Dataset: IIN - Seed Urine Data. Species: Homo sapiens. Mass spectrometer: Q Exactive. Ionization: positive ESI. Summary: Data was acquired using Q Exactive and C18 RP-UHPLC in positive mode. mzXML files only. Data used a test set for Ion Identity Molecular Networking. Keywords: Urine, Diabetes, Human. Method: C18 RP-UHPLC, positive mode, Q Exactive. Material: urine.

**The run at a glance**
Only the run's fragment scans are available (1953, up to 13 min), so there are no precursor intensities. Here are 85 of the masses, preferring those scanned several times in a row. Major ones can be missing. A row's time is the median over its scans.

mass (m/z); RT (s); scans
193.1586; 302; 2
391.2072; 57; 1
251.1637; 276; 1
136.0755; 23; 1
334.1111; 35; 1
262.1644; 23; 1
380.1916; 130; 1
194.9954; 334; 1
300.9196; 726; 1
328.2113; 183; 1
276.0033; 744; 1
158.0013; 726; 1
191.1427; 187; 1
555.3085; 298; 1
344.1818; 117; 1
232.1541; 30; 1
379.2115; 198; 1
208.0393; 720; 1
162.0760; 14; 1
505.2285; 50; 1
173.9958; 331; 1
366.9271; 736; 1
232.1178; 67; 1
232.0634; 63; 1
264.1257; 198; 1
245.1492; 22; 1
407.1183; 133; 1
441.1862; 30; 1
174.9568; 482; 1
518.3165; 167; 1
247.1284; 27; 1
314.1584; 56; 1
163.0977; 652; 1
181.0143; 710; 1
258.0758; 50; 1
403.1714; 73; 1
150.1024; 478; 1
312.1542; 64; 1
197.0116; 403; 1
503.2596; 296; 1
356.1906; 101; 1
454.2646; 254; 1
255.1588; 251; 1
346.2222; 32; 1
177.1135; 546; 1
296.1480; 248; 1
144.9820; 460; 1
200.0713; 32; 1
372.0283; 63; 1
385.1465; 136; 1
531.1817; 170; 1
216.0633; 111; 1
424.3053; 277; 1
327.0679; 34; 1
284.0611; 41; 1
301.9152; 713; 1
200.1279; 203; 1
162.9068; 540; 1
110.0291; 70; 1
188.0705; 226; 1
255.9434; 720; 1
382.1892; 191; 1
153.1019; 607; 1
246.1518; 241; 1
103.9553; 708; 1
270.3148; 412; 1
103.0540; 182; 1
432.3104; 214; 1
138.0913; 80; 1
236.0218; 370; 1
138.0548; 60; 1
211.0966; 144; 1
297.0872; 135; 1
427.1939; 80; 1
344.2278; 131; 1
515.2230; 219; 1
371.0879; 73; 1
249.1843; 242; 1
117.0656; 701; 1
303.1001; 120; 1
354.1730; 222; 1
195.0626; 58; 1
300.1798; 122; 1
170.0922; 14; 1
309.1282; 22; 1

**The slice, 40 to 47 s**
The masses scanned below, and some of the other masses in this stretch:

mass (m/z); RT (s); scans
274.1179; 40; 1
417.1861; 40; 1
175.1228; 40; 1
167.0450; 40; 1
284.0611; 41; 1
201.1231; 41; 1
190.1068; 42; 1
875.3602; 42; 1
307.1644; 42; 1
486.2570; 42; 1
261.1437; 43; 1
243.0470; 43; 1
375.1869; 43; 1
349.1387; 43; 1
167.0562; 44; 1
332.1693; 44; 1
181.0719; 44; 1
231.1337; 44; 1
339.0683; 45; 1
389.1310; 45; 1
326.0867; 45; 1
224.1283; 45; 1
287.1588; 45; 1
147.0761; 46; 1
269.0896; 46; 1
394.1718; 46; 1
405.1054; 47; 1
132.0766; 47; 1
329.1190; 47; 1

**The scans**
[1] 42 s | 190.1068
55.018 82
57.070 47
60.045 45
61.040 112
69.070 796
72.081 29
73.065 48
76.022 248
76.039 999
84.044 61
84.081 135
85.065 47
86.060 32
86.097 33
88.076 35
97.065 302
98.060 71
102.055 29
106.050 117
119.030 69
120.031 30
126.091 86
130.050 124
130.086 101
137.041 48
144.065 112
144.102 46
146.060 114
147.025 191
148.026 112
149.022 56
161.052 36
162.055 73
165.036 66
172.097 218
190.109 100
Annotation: Composition C8H16NO4+; not identified further. Likely class: Carboxylic acids and derivatives.
Assigned peaks: m/z 190.109 C8H16NO4+ precursor | m/z 172.097 C8H14NO3+ (H2O lost) | m/z 144.102 C7H14NO2+ (CH2O2 lost) | m/z 144.065 C6H10NO3+ (C2H6O lost) | m/z 130.086 C6H12NO2+ (C2H4O2 lost) | m/z 130.050 C5H8NO3+ (C3H8O lost) | m/z 126.091 C7H12NO+ (CH2O2 + H2O lost) | m/z 106.050 C3H8NO3+ (C5H8O lost) | m/z 98.060 C5H8NO+ (C3H8O3 lost) | m/z 97.065 C6H9O+ (C2H7NO3 lost) | m/z 85.065 C5H9O+ | m/z 84.081 C5H10N+ | m/z 84.044 C4H6NO+ | m/z 76.039 C2H6NO2+ | m/z 73.065 C4H9O+ | m/z 69.070 C5H9+ | m/z 60.045 C2H6NO+ | m/z 57.070 C4H9+ | m/z 55.018 C3H3O+

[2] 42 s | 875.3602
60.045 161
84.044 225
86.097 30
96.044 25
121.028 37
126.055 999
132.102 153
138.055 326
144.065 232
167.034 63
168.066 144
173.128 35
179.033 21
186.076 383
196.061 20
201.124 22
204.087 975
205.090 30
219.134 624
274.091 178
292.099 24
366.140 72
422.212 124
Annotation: Ion formula probably C34H59N4O22+.
Assigned peaks: m/z 366.140 C14H24NO10+ | m/z 274.091 C11H16NO7+ | m/z 219.134 C9H19N2O4+ | m/z 204.087 C8H14NO5+ | m/z 186.076 C8H12NO4+ | m/z 168.066 C8H10NO3+ | m/z 167.034 C8H7O4+ | m/z 144.065 C6H10NO3+ | m/z 138.055 C7H8NO2+ | m/z 132.102 C6H14NO2+ | m/z 126.055 C6H8NO2+ | m/z 84.044 C4H6NO+ | m/z 60.045 C2H6NO+

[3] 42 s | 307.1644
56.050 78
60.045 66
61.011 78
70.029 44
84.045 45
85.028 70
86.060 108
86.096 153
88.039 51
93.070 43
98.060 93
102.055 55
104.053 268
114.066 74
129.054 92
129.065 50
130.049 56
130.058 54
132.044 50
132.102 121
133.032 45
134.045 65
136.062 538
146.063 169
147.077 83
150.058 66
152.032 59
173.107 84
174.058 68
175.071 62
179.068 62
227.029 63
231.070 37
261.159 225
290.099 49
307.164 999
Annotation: Ion formula probably C16H23N2O4+. This scan alone may not settle the call.

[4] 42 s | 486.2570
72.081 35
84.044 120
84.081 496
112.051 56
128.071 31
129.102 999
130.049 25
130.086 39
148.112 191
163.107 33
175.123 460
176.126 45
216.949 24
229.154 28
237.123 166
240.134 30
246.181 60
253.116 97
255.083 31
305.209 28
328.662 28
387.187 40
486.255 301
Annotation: C21H36N5O8+; most likely C21H37N5O9 as [M+H-H2O]+. No structure assigned. This scan alone may not settle the call.
Assigned peaks: m/z 486.255 C21H36N5O8+ precursor | m/z 387.187 C16H27N4O7+ (C5H9NO lost) | m/z 246.181 C11H24N3O3+ | m/z 237.123 C12H17N2O3+ | m/z 175.123 C11H15N2+ | m/z 148.112 C10H14N+ | m/z 129.102 C6H13N2O+ | m/z 112.051 C4H6N3O+ | m/z 84.081 C5H10N+ | m/z 84.044 C4H6NO+
Ranked candidates for C21H37N5O9 [M+H-H2O]+: CC(C)C(NC(=O)C(CCCCN)NC(=O)C(CCC(=O)O)NC(=O)C(N)CCC(=O)O)C(=O)O (in silico): 10% | something else: 90%

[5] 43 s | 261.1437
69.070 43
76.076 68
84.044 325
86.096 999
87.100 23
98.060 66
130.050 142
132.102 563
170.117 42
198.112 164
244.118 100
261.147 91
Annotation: Level 2: gamma-Glutamylleucine | C11H20N2O5 | [M+H]+ | CC(C)CC(NC(=O)CCC(N)C(=O)O)C(=O)O Stereochemistry is not determined.
Assigned peaks: m/z 261.147 C11H21N2O5+ precursor | m/z 244.118 C11H18NO5+ (NH3 lost) | m/z 198.112 C10H16NO3+ (CH5NO2 lost) | m/z 170.117 C9H16NO2+ (C2H5NO3 lost) | m/z 132.102 C6H14NO2+ | m/z 130.050 C5H8NO3+ | m/z 86.096 C5H12N+ | m/z 84.044 C4H6NO+

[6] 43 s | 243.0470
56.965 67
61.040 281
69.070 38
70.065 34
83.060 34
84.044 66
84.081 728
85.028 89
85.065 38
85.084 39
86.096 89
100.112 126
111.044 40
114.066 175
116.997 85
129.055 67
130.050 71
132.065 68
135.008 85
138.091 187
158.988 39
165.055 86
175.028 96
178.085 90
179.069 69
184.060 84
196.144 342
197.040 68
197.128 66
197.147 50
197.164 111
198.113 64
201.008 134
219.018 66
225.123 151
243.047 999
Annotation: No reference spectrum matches. No confident formula. Small ions: 129.055 C6H9O3+, 111.044 C6H7O2+, 85.065 C5H9O+, 85.028 C4H5O2+, 84.044 C4H6NO+.

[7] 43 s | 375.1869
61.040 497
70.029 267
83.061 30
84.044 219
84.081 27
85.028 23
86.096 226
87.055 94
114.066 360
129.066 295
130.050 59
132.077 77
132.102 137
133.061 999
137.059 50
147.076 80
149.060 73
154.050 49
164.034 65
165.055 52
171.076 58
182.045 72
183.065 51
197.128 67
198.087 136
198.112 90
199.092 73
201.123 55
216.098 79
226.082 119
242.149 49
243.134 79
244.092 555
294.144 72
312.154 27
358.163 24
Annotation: C15H27N4O7+; most likely C15H26N4O7 as [M+H]+. No structure assigned.
Assigned peaks: m/z 294.144 C14H20N3O4+ | m/z 244.092 C9H14N3O5+ | m/z 243.134 C11H19N2O4+ | m/z 242.149 C11H20N3O3+ | m/z 226.082 C9H12N3O4+ | m/z 216.098 C8H14N3O4+ | m/z 201.123 C9H17N2O3+ | m/z 199.092 C5H15N2O6+ | m/z 198.112 C10H16NO3+ | m/z 198.087 C8H12N3O3+ | m/z 197.128 C10H17N2O2+ | m/z 183.065 C9H11O4+ | m/z 182.045 C8H8NO4+ | m/z 171.076 C7H11N2O3+ | m/z 165.055 C9H9O3+ | m/z 164.034 C8H6NO3+ | m/z 154.050 C7H8NO3+ | m/z 149.060 C9H9O2+ | m/z 147.076 C5H11N2O3+ | m/z 137.059 C8H9O2+ | m/z 133.061 C4H9N2O3+ | m/z 132.102 C6H14NO2+ | m/z 132.077 C4H10N3O2+ | m/z 130.050 C5H8NO3+ | m/z 129.066 C5H9N2O2+ | m/z 114.066 C4H8N3O+ | m/z 87.055 C3H7N2O+ | m/z 86.096 C5H12N+ | m/z 84.044 C4H6NO+ | m/z 70.029 C3H4NO+

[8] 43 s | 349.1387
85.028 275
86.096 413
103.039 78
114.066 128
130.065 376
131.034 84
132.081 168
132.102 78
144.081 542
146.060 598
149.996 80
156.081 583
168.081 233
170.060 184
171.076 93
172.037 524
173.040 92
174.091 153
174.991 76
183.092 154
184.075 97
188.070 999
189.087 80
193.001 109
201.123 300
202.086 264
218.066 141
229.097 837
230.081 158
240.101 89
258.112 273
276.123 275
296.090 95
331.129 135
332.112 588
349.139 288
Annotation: C17H21N2O6+; most likely C17H20N2O6 as [M+H]+. No structure assigned.
Assigned peaks: m/z 349.139 C17H21N2O6+ precursor | m/z 332.112 C17H18NO6+ (NH3 lost) | m/z 331.129 C17H19N2O5+ (H2O lost) | m/z 276.123 C15H18NO4+ (C2H3NO2 lost) | m/z 258.112 C15H16NO3+ (C2H5NO3 lost) | m/z 240.101 C15H14NO2+ | m/z 230.081 C13H12NO3+ | m/z 229.097 C13H13N2O2+ | m/z 218.066 C8H12NO6+ | m/z 202.086 C12H12NO2+ | m/z 201.123 C9H17N2O3+ | m/z 189.087 C7H13N2O4+ | m/z 188.070 C11H10NO2+ | m/z 184.075 C12H10NO+ | m/z 183.092 C12H11N2+ | m/z 174.091 C11H12NO+ | m/z 172.037 C7H8O5+• | m/z 171.076 C7H11N2O3+ | m/z 170.060 C11H8NO+ | m/z 168.081 C12H10N+ | m/z 156.081 C11H10N+ | m/z 146.060 C9H8NO+ | m/z 144.081 C10H10N+ | m/z 132.102 C6H14NO2+ | m/z 132.081 C9H10N+ | m/z 131.034 C5H7O4+ | m/z 130.065 C9H8N+ | m/z 103.039 C4H7O3+ | m/z 86.096 C5H12N+ | m/z 85.028 C4H5O2+

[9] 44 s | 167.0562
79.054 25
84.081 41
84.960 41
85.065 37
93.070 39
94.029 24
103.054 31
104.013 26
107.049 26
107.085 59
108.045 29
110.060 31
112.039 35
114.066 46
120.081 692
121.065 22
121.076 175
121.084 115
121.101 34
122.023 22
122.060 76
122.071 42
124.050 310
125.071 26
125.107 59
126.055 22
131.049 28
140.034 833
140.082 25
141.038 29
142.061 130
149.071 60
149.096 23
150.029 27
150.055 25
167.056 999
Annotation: C6H7N4O2+; most likely C6H6N4O2 as [M+H]+. No structure assigned.

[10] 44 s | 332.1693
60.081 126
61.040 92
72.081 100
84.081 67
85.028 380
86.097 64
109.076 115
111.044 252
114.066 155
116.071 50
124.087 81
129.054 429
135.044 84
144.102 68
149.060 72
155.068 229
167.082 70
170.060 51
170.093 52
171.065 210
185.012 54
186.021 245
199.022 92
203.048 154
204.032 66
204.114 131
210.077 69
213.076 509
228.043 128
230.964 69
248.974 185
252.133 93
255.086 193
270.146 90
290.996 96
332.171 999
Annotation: Tentatively the lipid CAR 8:2;O3 (C15H25NO7, [M+H]+).
Assigned peaks: m/z 332.171 C15H26NO7+ precursor | m/z 270.146 C14H22O5+• | m/z 255.086 C12H15O6+ | m/z 213.076 C10H13O5+ | m/z 204.114 C13H16O2+• | m/z 171.065 C8H11O4+ | m/z 170.060 C11H8NO+ | m/z 149.060 C9H9O2+ | m/z 144.102 C7H14NO2+ | m/z 135.044 C8H7O2+ | m/z 129.054 C6H9O3+ | m/z 111.044 C6H7O2+ | m/z 86.097 C5H12N+ | m/z 85.028 C4H5O2+ | m/z 84.081 C5H10N+ | m/z 72.081 C4H10N+ | m/z 60.081 C3H10N+

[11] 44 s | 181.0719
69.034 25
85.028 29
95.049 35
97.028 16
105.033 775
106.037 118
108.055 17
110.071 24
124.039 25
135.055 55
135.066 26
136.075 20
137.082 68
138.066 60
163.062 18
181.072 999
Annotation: Composition C7H9N4O2+; not identified further.

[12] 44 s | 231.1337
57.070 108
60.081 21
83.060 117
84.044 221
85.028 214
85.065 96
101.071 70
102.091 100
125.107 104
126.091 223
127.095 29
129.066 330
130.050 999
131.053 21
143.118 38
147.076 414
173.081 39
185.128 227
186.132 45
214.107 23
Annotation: C10H19N2O4+; most likely C10H18N2O4 as [M+H]+. No structure assigned.
Assigned peaks: m/z 185.128 C9H17N2O2+ (CH2O2 lost) | m/z 147.076 C5H11N2O3+ (C5H8O lost) | m/z 130.050 C5H8NO3+ | m/z 129.066 C5H9N2O2+ | m/z 126.091 C7H12NO+ | m/z 125.107 C7H13N2+ | m/z 102.091 C5H12NO+ | m/z 101.071 C4H9N2O+ | m/z 85.065 C5H9O+ | m/z 85.028 C4H5O2+ | m/z 84.044 C4H6NO+ | m/z 83.060 C4H7N2+ | m/z 57.070 C4H9+
Ranked candidates for C10H18N2O4 [M+H]+: valerylglutamine, CCCCC(=O)NC(CCC(N)=O)C(=O)O: 21% | isovalerylglutamine, CC(C)CC(=O)NC(CCC(N)=O)C(=O)O: 6% | something else: 73%

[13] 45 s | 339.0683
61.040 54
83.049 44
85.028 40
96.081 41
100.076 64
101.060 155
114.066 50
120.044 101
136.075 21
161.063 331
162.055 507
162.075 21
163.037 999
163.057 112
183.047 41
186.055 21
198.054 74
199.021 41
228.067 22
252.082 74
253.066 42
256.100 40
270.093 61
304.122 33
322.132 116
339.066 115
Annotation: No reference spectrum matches. No confident formula. Mass differences fit C6H8O6 to 163.037. Small ions: 114.066 C4H8N3O+, 101.060 C5H9O2+, 100.076 C5H10NO+.

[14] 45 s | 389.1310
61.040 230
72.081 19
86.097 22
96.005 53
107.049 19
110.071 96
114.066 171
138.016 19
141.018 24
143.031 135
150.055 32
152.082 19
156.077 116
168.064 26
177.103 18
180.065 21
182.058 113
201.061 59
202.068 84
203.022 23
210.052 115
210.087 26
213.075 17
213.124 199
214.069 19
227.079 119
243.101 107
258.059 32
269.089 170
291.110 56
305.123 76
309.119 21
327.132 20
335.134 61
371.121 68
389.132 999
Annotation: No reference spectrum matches. Ranked ion formulas (unconfirmed): C15H17N8O5+, score 0.66. Top candidate: [M+H]+ of C15H16N8O5. Assuming C15H17N8O5+: peaks explained: 371.121 C15H15N8O4+, 327.132 C14H15N8O2+, 269.089 C11H9N8O+, 227.079 C9H7N8+, 210.087 C9H12N3O3+, 180.065 C9H10NO3+, 177.103 C10H13N2O+, 156.077 C6H10N3O2+, 152.082 C7H10N3O+, 150.055 C8H8NO2+, 141.018 C6H5O4+, 114.066 C4H8N3O+, 110.071 C5H8N3+, 107.049 C7H7O+, 86.097 C5H12N+, 72.081 C4H10N+. Mass differences fit H2O to 371.121, C6H10O5 to 227.079.

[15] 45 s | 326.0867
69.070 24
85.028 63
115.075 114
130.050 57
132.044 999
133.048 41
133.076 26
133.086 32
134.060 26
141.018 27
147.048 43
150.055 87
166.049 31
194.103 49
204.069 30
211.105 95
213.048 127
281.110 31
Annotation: C14H16NO8+; most likely C14H15NO8 as [M+H]+. No structure assigned.
Assigned peaks: m/z 150.055 C8H8NO2+ | m/z 132.044 C8H6NO+ | m/z 130.050 C5H8NO3+ | m/z 115.075 C6H11O2+ | m/z 85.028 C4H5O2+
Ranked candidates for C14H15NO8 [M+H]+: O=C1Nc2ccccc2C1OC1OC(C(=O)O)C(O)C(O)C1O (in silico): 8% | Dihyroxy-1H-indole glucuronide I, O=C(O)C1OC(Oc2cc3[nH]ccc3cc2O)C(O)C(O)C1O: 3% | something else: 89%

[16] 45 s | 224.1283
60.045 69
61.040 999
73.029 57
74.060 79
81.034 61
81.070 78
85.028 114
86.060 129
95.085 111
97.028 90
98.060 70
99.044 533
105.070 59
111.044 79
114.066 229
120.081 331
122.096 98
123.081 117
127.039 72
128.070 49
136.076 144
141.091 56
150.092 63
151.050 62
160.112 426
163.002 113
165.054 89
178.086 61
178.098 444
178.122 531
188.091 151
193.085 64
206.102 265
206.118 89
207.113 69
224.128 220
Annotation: Composition C12H18NO3+; not identified further.
Assigned peaks: m/z 224.128 C12H18NO3+ precursor | m/z 206.118 C12H16NO2+ (H2O lost) | m/z 178.122 C11H16NO+ (CH2O2 lost) | m/z 178.098 C11H14O2+• | m/z 178.086 C10H12NO2+ (C2H6O lost) | m/z 165.054 C9H9O3+ (C3H9N lost) | m/z 160.112 C11H14N+ (CH2O2 + H2O lost) | m/z 150.092 C9H12NO+ (C3H6O2 lost) | m/z 141.091 C8H13O2+ (C4H5NO lost) | m/z 136.076 C8H10NO+ (C4H8O2 lost) | m/z 128.070 C6H10NO2+ (C6H8O lost) | m/z 127.039 C6H7O3+ (C6H11N lost) | m/z 123.081 C8H11O+ | m/z 122.096 C8H12N+ | m/z 120.081 C8H10N+ | m/z 111.044 C6H7O2+ | m/z 105.070 C8H9+ | m/z 99.044 C5H7O2+ | m/z 98.060 C5H8NO+ | m/z 97.028 C5H5O2+ | m/z 95.085 C7H11+ | m/z 86.060 C4H8NO+ | m/z 85.028 C4H5O2+ | m/z 81.070 C6H9+ | m/z 81.034 C5H5O+ | m/z 74.060 C3H8NO+ | m/z 73.029 C3H5O2+ | m/z 60.045 C2H6NO+

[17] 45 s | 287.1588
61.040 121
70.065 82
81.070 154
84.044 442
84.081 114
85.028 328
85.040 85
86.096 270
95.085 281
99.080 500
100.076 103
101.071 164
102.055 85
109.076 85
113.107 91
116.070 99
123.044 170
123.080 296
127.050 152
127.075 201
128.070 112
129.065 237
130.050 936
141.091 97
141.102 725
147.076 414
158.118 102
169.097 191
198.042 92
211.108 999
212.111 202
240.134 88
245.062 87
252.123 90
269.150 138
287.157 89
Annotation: C13H23N2O5+; most likely C13H22N2O5 as [M+H]+. No structure assigned.
Assigned peaks: m/z 287.157 C13H23N2O5+ precursor | m/z 269.150 C13H21N2O4+ (H2O lost) | m/z 252.123 C13H18NO4+ (H2O + NH3 lost) | m/z 211.108 C10H15N2O3+ (C3H8O2 lost) | m/z 169.097 C8H13N2O2+ | m/z 158.118 C8H16NO2+ | m/z 147.076 C5H11N2O3+ | m/z 141.102 C7H13N2O+ | m/z 141.091 C8H13O2+ | m/z 130.050 C5H8NO3+ | m/z 129.065 C5H9N2O2+ | m/z 128.070 C6H10NO2+ | m/z 127.075 C7H11O2+ | m/z 127.050 C5H7N2O2+ | m/z 123.080 C8H11O+ | m/z 123.044 C7H7O2+ | m/z 116.070 C5H10NO2+ | m/z 113.107 C6H13N2+ | m/z 109.076 C6H9N2+ | m/z 102.055 C4H8NO2+ | m/z 101.071 C4H9N2O+ | m/z 100.076 C5H10NO+ | m/z 99.080 C6H11O+ | m/z 95.085 C7H11+ | m/z 86.096 C5H12N+ | m/z 85.040 C3H5N2O+ | m/z 85.028 C4H5O2+ | m/z 84.081 C5H10N+ | m/z 84.044 C4H6NO+ | m/z 81.070 C6H9+ | m/z 70.065 C4H8N+

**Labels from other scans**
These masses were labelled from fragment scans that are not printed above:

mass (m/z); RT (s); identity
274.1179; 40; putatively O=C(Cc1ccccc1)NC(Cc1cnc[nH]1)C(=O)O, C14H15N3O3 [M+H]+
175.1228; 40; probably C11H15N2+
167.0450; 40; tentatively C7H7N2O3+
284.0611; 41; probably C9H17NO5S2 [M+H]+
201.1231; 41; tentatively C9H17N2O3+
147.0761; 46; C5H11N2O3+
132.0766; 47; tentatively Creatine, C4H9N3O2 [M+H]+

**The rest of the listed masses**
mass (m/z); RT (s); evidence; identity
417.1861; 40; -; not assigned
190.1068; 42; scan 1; C8H16NO4+
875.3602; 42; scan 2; tentatively C34H59N4O22+
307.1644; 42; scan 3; tentatively C16H23N2O4+
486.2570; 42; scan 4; probably C21H37N5O9 [M+H-H2O]+
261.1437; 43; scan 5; putatively gamma-Glutamylleucine or an isomer, C11H20N2O5 [M+H]+
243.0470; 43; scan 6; not assigned
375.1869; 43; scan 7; probably C15H26N4O7 [M+H]+
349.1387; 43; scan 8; probably C17H20N2O6 [M+H]+
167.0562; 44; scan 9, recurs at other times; probably C6H6N4O2 [M+H]+ (perhaps background, or a peak's tail)
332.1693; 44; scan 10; tentatively CAR 8:2;O3, C15H25NO7 [M+H]+
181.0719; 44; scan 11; probably C7H9N4O2+
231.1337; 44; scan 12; probably C10H18N2O4 [M+H]+
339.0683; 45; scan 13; not assigned
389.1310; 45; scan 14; not assigned
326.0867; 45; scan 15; probably C14H15NO8 [M+H]+
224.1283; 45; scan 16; C12H18NO3+
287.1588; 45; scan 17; probably C13H22N2O5 [M+H]+
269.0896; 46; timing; probably [M+K]+ of the molecule that gives 231.1337 (C10H18N2O4)
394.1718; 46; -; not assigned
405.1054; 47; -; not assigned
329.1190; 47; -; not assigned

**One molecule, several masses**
- At 44 s, 2 masses probably come from one molecule, C10H18N2O4: 231.1337 [M+H]+ and 269.0896 [M+K]+.